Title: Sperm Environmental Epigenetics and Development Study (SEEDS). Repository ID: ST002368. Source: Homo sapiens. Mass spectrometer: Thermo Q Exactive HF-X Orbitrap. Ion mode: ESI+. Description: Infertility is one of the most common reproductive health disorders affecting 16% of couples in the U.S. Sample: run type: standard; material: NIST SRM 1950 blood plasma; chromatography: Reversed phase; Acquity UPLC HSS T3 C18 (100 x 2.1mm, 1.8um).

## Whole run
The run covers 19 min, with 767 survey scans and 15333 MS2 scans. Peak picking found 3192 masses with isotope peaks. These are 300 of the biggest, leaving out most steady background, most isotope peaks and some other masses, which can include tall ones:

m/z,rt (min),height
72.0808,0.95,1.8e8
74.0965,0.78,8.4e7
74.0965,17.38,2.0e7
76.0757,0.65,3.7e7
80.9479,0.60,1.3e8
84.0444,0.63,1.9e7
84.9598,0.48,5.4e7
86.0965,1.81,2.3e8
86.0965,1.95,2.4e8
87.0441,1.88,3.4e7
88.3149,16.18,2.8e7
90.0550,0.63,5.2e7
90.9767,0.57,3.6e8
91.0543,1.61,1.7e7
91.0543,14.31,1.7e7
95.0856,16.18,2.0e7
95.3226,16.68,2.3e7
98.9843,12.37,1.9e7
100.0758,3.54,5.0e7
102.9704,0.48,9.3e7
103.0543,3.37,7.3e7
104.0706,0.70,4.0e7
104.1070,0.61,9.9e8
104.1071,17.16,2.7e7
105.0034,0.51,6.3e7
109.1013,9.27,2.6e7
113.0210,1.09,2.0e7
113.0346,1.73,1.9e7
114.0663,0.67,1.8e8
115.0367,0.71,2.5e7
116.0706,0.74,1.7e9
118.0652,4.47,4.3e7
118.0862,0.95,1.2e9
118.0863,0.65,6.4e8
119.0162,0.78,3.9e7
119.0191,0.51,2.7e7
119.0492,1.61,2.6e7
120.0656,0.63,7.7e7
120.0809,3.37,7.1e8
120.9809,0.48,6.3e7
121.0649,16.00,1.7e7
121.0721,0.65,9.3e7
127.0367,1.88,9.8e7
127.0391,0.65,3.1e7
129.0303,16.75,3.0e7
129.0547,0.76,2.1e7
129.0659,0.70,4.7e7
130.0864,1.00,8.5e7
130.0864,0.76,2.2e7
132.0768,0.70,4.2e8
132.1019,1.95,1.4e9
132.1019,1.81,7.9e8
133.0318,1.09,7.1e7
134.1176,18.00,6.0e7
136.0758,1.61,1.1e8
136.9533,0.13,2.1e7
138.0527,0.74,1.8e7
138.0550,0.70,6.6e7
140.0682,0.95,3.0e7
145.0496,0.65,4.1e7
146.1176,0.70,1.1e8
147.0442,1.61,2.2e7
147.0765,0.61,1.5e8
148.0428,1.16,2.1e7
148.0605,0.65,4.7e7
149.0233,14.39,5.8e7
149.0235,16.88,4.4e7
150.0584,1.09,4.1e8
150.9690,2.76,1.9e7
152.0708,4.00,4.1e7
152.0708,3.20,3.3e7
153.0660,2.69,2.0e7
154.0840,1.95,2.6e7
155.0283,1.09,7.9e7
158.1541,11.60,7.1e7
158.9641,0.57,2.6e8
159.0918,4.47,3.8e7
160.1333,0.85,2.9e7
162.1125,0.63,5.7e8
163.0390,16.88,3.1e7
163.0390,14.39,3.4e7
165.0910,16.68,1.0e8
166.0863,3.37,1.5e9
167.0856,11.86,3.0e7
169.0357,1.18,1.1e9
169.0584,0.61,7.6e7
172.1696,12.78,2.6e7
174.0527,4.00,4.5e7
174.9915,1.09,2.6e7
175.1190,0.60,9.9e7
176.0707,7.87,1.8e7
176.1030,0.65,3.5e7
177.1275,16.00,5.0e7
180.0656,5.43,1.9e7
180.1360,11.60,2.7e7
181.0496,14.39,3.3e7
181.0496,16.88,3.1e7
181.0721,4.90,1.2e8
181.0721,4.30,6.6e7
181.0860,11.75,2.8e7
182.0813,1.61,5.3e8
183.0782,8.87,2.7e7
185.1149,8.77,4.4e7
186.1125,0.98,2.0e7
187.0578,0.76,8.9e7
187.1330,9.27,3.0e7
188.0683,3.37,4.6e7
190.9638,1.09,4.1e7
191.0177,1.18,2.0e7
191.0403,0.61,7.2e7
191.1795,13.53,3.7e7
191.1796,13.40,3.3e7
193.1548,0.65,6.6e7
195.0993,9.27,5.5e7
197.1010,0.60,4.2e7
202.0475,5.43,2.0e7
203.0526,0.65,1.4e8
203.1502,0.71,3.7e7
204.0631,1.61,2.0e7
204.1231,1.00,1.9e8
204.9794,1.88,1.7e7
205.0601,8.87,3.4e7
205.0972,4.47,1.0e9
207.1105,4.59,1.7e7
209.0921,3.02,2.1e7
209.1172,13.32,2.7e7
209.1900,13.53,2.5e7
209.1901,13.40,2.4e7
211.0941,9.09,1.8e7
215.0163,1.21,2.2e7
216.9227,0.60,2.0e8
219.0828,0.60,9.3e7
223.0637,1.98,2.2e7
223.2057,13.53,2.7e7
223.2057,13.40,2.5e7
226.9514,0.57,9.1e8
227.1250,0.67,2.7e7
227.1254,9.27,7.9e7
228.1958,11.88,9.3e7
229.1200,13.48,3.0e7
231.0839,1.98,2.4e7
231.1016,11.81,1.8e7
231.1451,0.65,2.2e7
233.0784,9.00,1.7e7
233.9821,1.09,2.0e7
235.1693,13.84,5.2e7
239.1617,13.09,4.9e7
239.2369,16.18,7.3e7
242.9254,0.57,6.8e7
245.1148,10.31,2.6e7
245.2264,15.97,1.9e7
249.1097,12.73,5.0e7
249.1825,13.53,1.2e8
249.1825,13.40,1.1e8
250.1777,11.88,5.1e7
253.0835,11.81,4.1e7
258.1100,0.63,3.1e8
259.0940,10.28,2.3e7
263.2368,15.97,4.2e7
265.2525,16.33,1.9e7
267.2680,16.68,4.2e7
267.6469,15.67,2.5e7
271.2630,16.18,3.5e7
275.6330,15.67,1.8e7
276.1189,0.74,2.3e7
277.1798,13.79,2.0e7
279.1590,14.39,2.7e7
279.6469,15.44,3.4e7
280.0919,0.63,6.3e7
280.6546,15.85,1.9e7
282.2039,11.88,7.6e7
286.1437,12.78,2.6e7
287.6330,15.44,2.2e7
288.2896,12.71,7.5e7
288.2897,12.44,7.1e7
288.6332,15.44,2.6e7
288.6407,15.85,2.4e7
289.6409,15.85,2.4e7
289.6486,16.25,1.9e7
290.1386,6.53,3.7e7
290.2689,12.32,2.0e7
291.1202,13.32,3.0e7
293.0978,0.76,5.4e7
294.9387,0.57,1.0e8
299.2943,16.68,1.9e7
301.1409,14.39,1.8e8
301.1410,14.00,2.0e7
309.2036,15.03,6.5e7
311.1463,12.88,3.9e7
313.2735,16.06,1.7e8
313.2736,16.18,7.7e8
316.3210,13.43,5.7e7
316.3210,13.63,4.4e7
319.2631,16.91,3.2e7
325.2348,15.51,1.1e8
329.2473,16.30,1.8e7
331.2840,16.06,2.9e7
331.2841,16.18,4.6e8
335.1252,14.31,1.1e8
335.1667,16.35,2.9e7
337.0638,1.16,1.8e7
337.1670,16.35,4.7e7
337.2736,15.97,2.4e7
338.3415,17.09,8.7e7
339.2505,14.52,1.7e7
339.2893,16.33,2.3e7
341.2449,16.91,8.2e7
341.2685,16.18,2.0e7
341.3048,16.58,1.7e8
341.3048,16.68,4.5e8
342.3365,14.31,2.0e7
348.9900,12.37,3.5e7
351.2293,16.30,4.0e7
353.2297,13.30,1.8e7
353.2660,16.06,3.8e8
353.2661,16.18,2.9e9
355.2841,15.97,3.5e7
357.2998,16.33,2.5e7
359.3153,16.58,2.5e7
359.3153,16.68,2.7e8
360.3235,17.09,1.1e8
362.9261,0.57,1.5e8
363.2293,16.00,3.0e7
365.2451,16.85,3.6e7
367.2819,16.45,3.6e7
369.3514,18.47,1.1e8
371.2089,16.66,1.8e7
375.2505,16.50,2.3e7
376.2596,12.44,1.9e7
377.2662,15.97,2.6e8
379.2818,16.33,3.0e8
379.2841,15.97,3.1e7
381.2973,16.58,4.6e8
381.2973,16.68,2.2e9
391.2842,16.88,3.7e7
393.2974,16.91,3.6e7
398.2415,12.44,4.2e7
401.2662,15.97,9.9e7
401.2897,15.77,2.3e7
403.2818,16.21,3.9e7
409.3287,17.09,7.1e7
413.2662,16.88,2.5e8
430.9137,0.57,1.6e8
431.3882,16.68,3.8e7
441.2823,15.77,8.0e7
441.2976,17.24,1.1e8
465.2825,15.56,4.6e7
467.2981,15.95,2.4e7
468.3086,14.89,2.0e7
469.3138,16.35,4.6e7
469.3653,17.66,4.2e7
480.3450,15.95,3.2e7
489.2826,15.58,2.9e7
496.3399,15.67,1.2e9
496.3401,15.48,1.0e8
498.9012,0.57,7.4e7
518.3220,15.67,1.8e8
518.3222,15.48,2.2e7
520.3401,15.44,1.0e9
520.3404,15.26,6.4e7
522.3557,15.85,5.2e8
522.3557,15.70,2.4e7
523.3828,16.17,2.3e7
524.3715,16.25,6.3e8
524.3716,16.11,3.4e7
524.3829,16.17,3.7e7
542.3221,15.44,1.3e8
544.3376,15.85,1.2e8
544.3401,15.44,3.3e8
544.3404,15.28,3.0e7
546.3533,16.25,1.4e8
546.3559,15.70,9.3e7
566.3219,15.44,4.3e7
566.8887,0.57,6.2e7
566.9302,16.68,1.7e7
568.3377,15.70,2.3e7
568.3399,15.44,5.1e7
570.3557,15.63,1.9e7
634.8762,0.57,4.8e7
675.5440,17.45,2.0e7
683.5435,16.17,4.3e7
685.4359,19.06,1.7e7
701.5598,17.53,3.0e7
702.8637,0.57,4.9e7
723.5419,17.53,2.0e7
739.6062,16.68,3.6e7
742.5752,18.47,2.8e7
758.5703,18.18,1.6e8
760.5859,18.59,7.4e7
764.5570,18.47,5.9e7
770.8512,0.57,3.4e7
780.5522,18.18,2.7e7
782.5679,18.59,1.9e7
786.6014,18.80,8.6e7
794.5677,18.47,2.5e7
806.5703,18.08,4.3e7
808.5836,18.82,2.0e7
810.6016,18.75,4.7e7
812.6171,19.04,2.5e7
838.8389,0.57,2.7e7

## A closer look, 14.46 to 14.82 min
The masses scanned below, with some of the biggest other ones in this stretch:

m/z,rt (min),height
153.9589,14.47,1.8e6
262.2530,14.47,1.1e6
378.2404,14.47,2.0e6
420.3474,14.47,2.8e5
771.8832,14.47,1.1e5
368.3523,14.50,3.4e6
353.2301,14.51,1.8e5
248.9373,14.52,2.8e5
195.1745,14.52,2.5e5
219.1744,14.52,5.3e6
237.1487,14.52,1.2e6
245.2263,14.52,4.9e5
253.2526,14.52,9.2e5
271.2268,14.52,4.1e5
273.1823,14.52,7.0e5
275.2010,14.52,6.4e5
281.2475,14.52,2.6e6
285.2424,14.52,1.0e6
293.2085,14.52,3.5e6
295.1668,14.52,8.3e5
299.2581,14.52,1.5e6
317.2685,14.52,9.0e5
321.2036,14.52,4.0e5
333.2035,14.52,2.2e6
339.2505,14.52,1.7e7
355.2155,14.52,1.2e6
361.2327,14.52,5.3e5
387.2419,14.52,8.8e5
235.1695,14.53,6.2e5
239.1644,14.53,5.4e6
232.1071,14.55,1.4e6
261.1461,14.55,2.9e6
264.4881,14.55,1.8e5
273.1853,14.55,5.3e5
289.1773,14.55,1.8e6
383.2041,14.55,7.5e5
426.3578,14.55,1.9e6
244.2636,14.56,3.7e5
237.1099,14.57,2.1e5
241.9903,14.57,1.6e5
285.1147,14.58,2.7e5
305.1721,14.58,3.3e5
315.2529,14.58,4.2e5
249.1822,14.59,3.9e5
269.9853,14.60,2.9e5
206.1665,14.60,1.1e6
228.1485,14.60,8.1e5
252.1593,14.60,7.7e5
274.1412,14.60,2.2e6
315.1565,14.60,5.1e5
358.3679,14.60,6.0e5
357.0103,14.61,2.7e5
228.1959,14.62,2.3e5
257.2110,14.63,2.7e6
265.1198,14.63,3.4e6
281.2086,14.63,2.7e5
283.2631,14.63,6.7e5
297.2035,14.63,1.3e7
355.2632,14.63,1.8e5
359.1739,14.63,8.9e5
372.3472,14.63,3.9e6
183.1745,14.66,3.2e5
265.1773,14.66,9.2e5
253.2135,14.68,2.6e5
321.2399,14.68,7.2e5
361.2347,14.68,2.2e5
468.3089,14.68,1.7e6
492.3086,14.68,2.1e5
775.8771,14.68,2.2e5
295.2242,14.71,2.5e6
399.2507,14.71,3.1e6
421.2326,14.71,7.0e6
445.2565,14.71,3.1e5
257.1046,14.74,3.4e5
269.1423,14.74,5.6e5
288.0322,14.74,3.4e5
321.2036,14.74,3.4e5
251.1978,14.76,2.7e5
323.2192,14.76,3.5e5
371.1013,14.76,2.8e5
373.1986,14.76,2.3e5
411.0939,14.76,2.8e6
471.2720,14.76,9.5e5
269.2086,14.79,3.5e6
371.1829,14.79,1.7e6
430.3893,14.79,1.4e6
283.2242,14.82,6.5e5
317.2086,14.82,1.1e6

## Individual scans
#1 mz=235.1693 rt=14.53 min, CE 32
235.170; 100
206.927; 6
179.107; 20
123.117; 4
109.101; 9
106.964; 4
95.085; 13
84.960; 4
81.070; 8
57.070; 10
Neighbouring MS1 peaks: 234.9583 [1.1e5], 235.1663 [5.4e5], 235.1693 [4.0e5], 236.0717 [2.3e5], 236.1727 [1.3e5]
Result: Ion formula C15H23O2+; adduct and structure open. Estimated probability 0.99. Likely class: Prenol lipids.
Peak assignments: 235.170 = precursor | 179.107 = C11H15O2+ | 123.117 = C9H15+ | 109.101 = C8H13+ | 95.085 = C7H11+ | 81.070 = C6H9+ | 57.070 = C4H9+

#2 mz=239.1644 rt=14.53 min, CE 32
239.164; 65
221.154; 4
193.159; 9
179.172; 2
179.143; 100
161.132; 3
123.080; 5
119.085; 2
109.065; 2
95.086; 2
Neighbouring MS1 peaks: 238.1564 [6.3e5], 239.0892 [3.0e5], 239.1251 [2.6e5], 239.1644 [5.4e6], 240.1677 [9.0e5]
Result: C14H23O3+; most likely C14H22O3 as [M+H]+. No structure assigned. Estimated probability 0.97.
Peak assignments: 239.164 = precursor | 221.154 = C14H21O2+ | 193.159 = C13H21O+ | 179.143 = C12H19O+ | 123.080 = C8H11O+

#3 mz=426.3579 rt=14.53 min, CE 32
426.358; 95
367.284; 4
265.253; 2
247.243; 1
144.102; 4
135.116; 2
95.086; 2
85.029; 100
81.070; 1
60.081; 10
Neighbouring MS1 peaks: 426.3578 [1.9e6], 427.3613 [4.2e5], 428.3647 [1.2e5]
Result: Ion formula C25H48NO4+; adduct and structure open. Estimated probability 1.00.
Peak assignments: 426.358 = precursor | 367.284 = C22H39O4+ | 144.102 = C7H14NO2+ | 85.029 = C4H5O2+ | 60.081 = C3H10N+

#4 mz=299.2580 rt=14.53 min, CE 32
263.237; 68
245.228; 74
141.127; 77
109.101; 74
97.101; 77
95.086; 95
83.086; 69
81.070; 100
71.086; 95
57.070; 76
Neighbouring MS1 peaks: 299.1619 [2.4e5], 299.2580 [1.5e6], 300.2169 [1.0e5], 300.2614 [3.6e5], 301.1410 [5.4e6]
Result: Ion formula C18H35O3+; adduct and structure open. Estimated probability 1.00. Likely class: Fatty Acyls.
Peak assignments: 263.237 = C18H31O+ | 141.127 = C9H17O+ | 109.101 = C8H13+ | 97.101 = C7H13+ | 95.086 = C7H11+ | 83.086 = C6H11+ | 81.070 = C6H9+ | 71.086 = C5H11+ | 57.070 = C4H9+

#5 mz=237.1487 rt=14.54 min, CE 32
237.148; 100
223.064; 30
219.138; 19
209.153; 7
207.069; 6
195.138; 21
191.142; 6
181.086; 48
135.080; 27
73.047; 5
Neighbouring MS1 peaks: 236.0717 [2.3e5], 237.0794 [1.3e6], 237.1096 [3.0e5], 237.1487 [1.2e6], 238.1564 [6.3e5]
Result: Ion formula C14H21O3+; adduct and structure open. Estimated probability 0.98.
Peak assignments: 237.148 = precursor | 219.138 = C14H19O2+ | 209.153 = C13H21O2+ | 195.138 = C12H19O2+ | 191.142 = C13H19O+ | 181.086 = C10H13O3+ | 135.080 = C9H11O+

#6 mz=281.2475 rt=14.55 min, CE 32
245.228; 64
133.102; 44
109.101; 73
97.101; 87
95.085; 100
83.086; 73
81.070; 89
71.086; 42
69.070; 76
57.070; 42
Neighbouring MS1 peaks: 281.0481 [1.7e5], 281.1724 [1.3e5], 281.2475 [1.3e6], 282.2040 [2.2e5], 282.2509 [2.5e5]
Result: Ion formula C18H33O2+; adduct and structure open. Estimated probability 1.00. Likely class: Fatty Acyls.
Peak assignments: 133.102 = C10H13+ | 109.101 = C8H13+ | 97.101 = C7H13+ | 95.085 = C7H11+ | 83.086 = C6H11+ | 81.070 = C6H9+ | 71.086 = C5H11+ | 69.070 = C5H9+ | 57.070 = C4H9+

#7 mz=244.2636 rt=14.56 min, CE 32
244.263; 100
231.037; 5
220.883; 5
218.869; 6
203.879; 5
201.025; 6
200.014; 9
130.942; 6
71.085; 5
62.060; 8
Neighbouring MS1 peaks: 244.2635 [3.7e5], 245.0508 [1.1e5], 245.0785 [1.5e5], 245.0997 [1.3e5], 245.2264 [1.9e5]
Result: C15H34NO+; most likely C15H33NO as [M+H]+. No structure assigned.

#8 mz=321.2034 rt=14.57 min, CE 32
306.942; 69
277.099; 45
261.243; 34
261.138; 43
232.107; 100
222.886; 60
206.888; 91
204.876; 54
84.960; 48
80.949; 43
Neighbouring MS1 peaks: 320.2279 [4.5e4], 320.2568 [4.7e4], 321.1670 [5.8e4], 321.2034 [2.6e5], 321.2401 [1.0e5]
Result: Best ion formula, uncertain: C17H30NaO4+. This ion alone may not settle the call.

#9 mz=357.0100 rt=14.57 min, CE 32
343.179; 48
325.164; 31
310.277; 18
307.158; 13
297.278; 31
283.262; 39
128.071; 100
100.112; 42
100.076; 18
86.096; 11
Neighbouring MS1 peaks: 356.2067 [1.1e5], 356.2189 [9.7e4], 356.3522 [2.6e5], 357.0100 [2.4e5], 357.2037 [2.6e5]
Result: Likely inorganic or metal-containing ion. This scan alone may not settle the call. Estimated probability 0.78. The spectrum may be mixed.

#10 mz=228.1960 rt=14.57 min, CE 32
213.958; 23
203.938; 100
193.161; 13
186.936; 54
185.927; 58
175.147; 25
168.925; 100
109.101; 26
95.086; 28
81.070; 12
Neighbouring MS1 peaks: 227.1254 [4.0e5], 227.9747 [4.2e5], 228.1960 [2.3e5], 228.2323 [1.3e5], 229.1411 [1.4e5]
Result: Best ion formula, uncertain: C13H26NO2+. The call may need more than this one scan. Some main peaks are unassigned, so the spectrum may be mixed. The spectrum may be mixed.

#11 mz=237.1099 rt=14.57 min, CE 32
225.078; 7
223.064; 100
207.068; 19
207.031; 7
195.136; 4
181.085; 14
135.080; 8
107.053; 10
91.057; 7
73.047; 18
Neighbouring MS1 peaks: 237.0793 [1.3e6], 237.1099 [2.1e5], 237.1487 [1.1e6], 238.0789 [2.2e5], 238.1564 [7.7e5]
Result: Likely siloxane background ion. Estimated probability 0.95. The spectrum may be mixed.

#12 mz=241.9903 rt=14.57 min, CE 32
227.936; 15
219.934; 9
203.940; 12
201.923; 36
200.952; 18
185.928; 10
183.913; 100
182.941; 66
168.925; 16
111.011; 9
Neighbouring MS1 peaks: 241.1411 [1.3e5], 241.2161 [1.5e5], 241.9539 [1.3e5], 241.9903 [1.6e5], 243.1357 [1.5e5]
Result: Likely inorganic or metal-containing ion. Estimated probability 0.80.

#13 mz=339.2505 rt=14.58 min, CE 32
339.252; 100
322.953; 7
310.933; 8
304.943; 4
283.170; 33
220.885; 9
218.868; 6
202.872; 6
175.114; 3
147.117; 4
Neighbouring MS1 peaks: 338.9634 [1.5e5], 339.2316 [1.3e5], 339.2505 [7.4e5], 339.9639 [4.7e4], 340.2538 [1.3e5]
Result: Ion formula C18H36NaO4+; adduct and structure open. This ion alone may not settle the call.

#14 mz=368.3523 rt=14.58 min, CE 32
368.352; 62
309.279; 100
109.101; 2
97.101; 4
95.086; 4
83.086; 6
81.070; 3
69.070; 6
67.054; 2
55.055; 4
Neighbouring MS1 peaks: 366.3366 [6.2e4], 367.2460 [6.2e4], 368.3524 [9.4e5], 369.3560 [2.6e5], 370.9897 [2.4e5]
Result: Tentatively the lipid FA 18:1 ester of choline (C23H46NO2, [M]+). Estimated probability 0.65.
Peak assignments: 368.352 = precursor | 309.279 = C20H37O2+ | 97.101 = C7H13+ | 95.086 = C7H11+ | 83.086 = C6H11+ | 69.070 = C5H9+

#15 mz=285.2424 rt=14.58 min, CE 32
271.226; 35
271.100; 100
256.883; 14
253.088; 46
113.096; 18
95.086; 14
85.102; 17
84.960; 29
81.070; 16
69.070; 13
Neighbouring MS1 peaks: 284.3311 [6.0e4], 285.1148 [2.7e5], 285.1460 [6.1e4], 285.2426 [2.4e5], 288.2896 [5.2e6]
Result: C17H33O3+; most likely C17H32O3 as [M+H]+. No structure assigned. Some main peaks are unassigned, so the spectrum may be mixed. The spectrum may be mixed.

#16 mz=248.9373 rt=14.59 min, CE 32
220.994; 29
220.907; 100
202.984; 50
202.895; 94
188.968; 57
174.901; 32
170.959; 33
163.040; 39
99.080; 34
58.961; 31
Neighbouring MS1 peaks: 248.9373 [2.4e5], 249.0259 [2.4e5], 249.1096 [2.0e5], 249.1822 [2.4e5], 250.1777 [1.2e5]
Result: Likely inorganic or metal-containing ion. Estimated probability 0.80. The spectrum may be mixed.

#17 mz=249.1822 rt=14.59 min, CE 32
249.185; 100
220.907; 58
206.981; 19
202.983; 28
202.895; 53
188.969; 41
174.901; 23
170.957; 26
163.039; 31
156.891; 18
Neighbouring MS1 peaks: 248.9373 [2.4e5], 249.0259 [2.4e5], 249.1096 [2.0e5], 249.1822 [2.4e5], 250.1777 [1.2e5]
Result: Likely inorganic or metal-containing ion. Estimated probability 0.80. The spectrum may be mixed.

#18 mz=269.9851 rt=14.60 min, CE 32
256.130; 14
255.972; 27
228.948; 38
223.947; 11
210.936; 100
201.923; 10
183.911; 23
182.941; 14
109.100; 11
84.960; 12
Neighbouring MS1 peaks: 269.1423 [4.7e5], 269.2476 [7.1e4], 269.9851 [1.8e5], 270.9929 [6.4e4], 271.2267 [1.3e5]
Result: Likely inorganic or metal-containing ion. Estimated probability 0.80.

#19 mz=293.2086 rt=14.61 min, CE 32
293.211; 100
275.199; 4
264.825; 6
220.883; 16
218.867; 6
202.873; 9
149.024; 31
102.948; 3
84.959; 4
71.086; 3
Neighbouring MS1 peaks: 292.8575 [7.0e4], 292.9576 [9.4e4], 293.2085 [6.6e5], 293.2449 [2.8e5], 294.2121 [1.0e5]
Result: Likely inorganic or metal-containing ion. This scan alone may not settle the call. Estimated probability 0.78.

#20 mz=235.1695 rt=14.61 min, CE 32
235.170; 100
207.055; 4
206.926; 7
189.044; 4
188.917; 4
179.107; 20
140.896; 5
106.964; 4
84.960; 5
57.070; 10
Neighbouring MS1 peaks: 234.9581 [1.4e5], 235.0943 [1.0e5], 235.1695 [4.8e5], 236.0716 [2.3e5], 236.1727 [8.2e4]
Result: Ion formula C15H23O2+; adduct and structure open. The spectrum may be mixed.

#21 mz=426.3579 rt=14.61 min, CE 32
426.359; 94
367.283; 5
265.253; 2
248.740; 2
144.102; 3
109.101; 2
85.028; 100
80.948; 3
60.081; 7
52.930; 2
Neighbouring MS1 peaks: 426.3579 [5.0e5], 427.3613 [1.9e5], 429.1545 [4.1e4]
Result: [M+H]+ of CAR 18:1, C25H47NO4 (rule-based lipid annotation). Double-bond position and branching are not determined.
Peak assignments: 426.359 = precursor | 85.028 = C4H5O2+ | 60.081 = C3H10N+

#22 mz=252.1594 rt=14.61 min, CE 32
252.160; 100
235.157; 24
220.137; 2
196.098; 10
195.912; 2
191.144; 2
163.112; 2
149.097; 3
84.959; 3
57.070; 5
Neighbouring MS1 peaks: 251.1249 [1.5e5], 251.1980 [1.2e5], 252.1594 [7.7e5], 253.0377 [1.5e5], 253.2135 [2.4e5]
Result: Putatively 2,6-Di-tert-butyl-4-nitrophenol (C14H21NO3, [M+H]+): CC(C)(C)c1cc([N+](=O)[O-])cc(C(C)(C)C)c1O.
Peak assignments: 252.160 = precursor | 235.157 = C14H21NO2+• | 196.098 = C10H14NO3+ from *c1cc([N+](=O)[O-])cc(C(C)(C)C)c1O | 163.112 = C11H15O+ | 57.070 = C4H9+ from *C(C)(C)C

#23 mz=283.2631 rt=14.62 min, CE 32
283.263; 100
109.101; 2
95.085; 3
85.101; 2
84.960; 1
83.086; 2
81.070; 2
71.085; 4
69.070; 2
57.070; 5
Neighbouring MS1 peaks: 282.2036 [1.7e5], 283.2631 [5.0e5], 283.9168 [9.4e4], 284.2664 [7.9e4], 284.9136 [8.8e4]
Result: Ion formula C18H35O2+; adduct and structure open. May be an in-source fragment. Estimated probability 1.00.
Peak assignments: 283.263 = precursor | 109.101 = C8H13+ | 95.085 = C7H11+ | 85.101 = C6H13+ | 83.086 = C6H11+ | 81.070 = C6H9+ | 71.085 = C5H11+ | 69.070 = C5H9+ | 57.070 = C4H9+

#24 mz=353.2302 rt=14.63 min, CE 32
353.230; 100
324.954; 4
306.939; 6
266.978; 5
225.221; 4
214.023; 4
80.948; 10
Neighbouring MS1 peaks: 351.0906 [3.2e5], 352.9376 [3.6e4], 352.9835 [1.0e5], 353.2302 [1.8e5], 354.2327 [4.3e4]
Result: Best ion formula, uncertain: C18H34NaO5+. This ion alone may not settle the call.

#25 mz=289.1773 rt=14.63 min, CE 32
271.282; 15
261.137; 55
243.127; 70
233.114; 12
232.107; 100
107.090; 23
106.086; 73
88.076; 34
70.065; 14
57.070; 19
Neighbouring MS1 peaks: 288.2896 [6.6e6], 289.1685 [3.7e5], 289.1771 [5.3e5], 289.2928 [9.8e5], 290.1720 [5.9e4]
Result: By mass alone: 106.086 C4H12NO2+, 88.076 C4H10NO+, 70.065 C4H8N+, 57.070 C4H9+. Formula: undetermined. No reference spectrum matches. The spectrum may be mixed.

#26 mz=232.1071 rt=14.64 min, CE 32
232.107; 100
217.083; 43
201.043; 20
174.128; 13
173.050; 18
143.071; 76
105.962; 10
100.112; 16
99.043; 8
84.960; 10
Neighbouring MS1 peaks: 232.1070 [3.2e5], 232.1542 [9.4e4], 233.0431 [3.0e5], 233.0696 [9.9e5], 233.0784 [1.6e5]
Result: By mass alone: 100.112 C6H14N+. Formula: undetermined. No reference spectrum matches.

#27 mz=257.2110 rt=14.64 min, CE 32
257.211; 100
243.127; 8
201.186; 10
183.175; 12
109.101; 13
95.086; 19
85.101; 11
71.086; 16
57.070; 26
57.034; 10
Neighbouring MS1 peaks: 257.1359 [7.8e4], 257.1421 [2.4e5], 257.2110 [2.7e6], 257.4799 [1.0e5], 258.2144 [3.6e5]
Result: Ion formula C15H29O3+; adduct and structure open. Estimated probability 1.00. Likely class: Glycerolipids.
Peak assignments: 257.211 = precursor | 201.186 = C12H25O2+ | 183.175 = C12H23O+ | 109.101 = C8H13+ | 95.086 = C7H11+ | 85.101 = C6H13+ | 71.086 = C5H11+ | 57.070 = C4H9+ | 57.034 = C3H5O+

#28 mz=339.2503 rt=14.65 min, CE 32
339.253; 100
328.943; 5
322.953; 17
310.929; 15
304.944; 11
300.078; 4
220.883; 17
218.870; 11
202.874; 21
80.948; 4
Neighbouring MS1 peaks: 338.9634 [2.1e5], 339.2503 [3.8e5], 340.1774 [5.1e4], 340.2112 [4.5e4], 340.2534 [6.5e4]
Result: Best ion formula, uncertain: C24H33O+. What was isolated is the M+2 isotope of that ion.

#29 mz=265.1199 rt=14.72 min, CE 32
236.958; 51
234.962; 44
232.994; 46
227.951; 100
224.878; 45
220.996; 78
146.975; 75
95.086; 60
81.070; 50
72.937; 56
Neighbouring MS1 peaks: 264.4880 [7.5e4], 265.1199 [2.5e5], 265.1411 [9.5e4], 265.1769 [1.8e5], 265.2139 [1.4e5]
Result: By mass alone: 95.086 C7H11+, 81.070 C6H9+. Formula: undetermined. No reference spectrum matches. The spectrum may be mixed.

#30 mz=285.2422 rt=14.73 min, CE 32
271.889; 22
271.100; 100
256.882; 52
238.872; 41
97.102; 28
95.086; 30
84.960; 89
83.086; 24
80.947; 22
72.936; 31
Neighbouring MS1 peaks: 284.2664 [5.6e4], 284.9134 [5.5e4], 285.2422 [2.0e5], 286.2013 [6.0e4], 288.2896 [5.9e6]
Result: Ion formula C17H33O3+; adduct and structure open. This scan alone may not settle the call. Some main peaks are unassigned, so the spectrum may be mixed.

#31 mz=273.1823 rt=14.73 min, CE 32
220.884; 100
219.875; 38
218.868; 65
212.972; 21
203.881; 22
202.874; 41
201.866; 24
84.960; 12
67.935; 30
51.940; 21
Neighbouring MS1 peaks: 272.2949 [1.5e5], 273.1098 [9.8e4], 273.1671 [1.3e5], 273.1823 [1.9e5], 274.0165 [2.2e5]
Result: Likely inorganic or metal-containing ion. Estimated probability 0.80. The spectrum may be mixed.

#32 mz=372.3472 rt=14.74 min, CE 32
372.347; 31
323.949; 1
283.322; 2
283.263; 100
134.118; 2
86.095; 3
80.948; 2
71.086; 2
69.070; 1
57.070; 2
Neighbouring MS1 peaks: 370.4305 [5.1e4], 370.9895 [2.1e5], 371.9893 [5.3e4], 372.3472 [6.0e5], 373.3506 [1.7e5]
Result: [M]+ of C22H46NO3; probably 2-hexadecanoyloxyethyl-(2-hydroxyethyl)-dimethylazanium, CCCCCCCCCCCCCCCC(=O)OCC[N+](C)(C)CCO or a near isomer. Estimated probability 0.72. Likely class: Organonitrogen compounds.
Peak assignments: 372.347 = precursor | 283.263 = C18H35O2+

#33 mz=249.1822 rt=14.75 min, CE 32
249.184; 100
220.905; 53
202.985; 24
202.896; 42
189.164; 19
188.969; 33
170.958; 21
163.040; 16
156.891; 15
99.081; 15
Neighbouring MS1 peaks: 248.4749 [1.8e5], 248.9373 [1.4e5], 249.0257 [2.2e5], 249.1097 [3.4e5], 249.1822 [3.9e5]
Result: Likely inorganic or metal-containing ion. Estimated probability 0.80. The spectrum may be mixed.

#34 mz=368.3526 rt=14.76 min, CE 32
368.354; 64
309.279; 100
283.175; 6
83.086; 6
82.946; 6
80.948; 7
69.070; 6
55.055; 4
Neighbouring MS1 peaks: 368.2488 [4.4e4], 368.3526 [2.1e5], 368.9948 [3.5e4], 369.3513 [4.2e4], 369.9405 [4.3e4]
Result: Tentatively the lipid FA 18:1 ester of choline (C23H46NO2, [M]+). Estimated probability 0.62.
Peak assignments: 368.354 = precursor | 309.279 = C20H37O2+ | 83.086 = C6H11+ | 69.070 = C5H9+

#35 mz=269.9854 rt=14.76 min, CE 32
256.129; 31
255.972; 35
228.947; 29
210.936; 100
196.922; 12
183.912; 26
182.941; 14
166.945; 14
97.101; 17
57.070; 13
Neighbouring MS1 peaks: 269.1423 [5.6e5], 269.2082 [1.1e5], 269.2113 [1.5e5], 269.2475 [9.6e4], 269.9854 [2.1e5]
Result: Likely inorganic or metal-containing ion. Estimated probability 0.80.

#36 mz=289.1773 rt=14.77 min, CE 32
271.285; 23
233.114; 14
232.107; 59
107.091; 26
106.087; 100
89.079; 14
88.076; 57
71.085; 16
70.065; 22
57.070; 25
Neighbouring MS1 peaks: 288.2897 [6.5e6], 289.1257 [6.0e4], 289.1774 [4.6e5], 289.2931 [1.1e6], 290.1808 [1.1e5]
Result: By mass alone: 106.087 C4H12NO2+, 88.076 C4H10NO+, 71.085 C5H11+, 70.065 C4H8N+, 57.070 C4H9+. Possible markers: 70.065 (proline immonium). Formula: undetermined. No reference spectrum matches. The spectrum may be mixed.

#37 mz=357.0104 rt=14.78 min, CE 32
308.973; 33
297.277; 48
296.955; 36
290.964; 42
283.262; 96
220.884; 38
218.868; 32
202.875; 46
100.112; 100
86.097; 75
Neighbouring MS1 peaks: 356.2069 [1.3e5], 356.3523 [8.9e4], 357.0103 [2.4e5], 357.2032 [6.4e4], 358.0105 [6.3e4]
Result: Likely inorganic or metal-containing ion. This scan alone may not settle the call. Estimated probability 0.78.

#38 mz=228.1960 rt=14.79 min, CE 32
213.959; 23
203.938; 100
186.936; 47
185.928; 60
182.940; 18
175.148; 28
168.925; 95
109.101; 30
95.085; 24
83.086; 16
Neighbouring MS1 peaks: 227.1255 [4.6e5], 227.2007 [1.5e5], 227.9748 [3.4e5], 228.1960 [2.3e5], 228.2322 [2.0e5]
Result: Best ion formula, uncertain: C13H26NO2+. The call may need more than this one scan. The spectrum may be mixed.

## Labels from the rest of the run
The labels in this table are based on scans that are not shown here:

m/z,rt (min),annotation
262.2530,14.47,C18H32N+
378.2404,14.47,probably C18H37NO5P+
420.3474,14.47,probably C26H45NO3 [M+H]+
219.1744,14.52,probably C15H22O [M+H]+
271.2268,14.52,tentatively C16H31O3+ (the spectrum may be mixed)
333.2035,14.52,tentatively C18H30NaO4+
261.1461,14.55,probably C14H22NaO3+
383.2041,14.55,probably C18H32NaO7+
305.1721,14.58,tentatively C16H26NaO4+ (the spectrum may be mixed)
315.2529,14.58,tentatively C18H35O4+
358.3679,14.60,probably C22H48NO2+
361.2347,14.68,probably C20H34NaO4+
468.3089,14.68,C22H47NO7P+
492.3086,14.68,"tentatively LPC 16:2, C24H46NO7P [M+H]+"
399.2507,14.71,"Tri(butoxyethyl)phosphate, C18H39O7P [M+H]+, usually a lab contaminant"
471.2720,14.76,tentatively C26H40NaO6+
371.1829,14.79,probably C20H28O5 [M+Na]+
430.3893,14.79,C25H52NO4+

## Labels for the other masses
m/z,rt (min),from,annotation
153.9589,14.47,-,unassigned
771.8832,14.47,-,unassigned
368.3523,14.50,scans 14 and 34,"tentatively FA 18:1 ester of choline, C23H46NO2 [M]+"
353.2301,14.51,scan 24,tentatively C18H34NaO5+
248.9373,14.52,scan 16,probably an inorganic or metal-containing ion
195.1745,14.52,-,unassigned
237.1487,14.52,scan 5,C14H21O3+
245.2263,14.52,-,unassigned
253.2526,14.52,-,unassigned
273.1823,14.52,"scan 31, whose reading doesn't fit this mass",unassigned
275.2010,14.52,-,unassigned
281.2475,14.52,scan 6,C18H33O2+
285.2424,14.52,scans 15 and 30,probably C17H32O3 [M+H]+ (the spectrum may be mixed)
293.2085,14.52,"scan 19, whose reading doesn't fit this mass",unassigned
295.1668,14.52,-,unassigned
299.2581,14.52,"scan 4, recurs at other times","C18H35O3+ (perhaps background, or a peak's tail)"
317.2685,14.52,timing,probably [M+H]+ of the molecule that gives 339.2505 (C18H36O4)
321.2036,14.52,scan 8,tentatively C17H30NaO4+
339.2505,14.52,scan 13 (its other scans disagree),"probably C18H36NaO4+, which with 317.2685 and 361.2327 fits [M+Na]+ of C18H36O4"
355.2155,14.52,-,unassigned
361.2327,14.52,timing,probably [M+2Na-H]+ of the molecule that gives 339.2505 (C18H36O4)
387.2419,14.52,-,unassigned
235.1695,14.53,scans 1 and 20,C15H23O2+
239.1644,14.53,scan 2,probably C14H22O3 [M+H]+
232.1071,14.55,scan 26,unassigned
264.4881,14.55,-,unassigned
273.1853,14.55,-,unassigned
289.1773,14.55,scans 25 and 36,unassigned
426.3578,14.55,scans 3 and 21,"CAR 18:1, C25H47NO4 [M+H]+"
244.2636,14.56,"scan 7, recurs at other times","probably C15H33NO [M+H]+ (perhaps background, or a peak's tail)"
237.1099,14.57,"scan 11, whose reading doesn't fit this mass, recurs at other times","unassigned (perhaps background, or a peak's tail)"
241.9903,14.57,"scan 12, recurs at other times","probably an inorganic or metal-containing ion (perhaps background, or a peak's tail)"
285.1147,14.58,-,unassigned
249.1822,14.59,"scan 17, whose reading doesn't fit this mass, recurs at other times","unassigned (perhaps background, or a peak's tail)"
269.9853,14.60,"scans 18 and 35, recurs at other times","probably an inorganic or metal-containing ion (perhaps background, or a peak's tail)"
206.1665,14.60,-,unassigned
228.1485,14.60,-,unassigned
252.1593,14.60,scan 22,"putatively 2,6-Di-tert-butyl-4-nitrophenol, C14H21NO3 [M+H]+, usually a lab contaminant"
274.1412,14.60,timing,"probably [M+Na]+ of the molecule that gives 252.1593 (putatively 2,6-Di-tert-butyl-4-nitrophenol), usually a lab contaminant"
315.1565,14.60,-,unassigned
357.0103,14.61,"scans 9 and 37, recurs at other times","probably an inorganic or metal-containing ion (perhaps background, or a peak's tail)"
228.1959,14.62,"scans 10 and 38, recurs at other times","tentatively C13H26NO2+ (the spectrum may be mixed) (perhaps background, or a peak's tail)"
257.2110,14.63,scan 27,C15H29O3+
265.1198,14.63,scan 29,unassigned
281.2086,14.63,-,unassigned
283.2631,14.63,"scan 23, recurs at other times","C18H35O2+ (perhaps background, or a peak's tail)"
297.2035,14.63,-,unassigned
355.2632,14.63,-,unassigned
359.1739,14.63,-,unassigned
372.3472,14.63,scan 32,"likely 2-hexadecanoyloxyethyl-(2-hydroxyethyl)-dimethylazanium or an isomer, C22H46NO3 [M]+"
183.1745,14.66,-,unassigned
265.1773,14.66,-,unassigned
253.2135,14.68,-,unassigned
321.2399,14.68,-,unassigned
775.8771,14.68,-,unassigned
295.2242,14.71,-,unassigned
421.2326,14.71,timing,"probably [M+Na]+ of the molecule that gives 399.2507 (Tri(butoxyethyl)phosphate), usually a lab contaminant"
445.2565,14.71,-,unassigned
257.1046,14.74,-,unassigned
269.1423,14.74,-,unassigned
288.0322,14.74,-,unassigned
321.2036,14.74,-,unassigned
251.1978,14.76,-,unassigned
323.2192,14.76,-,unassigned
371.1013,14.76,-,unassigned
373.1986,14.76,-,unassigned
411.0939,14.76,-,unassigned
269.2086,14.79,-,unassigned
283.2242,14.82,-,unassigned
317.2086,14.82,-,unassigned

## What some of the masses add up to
- At 14.52 min, 3 masses probably come from one molecule, C18H36O4: 339.2505 [M+Na]+, 317.2685 [M+H]+ and 361.2327 [M+2Na-H]+.
- At 14.60 min, 2 masses probably come from one molecule, putatively 2,6-Di-tert-butyl-4-nitrophenol (C14H21NO3), usually a lab contaminant: 252.1593 [M+H]+ and 274.1412 [M+Na]+.
- At 14.71 min, 2 masses probably come from one molecule, Tri(butoxyethyl)phosphate (C18H39O7P), usually a lab contaminant: 399.2507 [M+H]+ and 421.2326 [M+Na]+.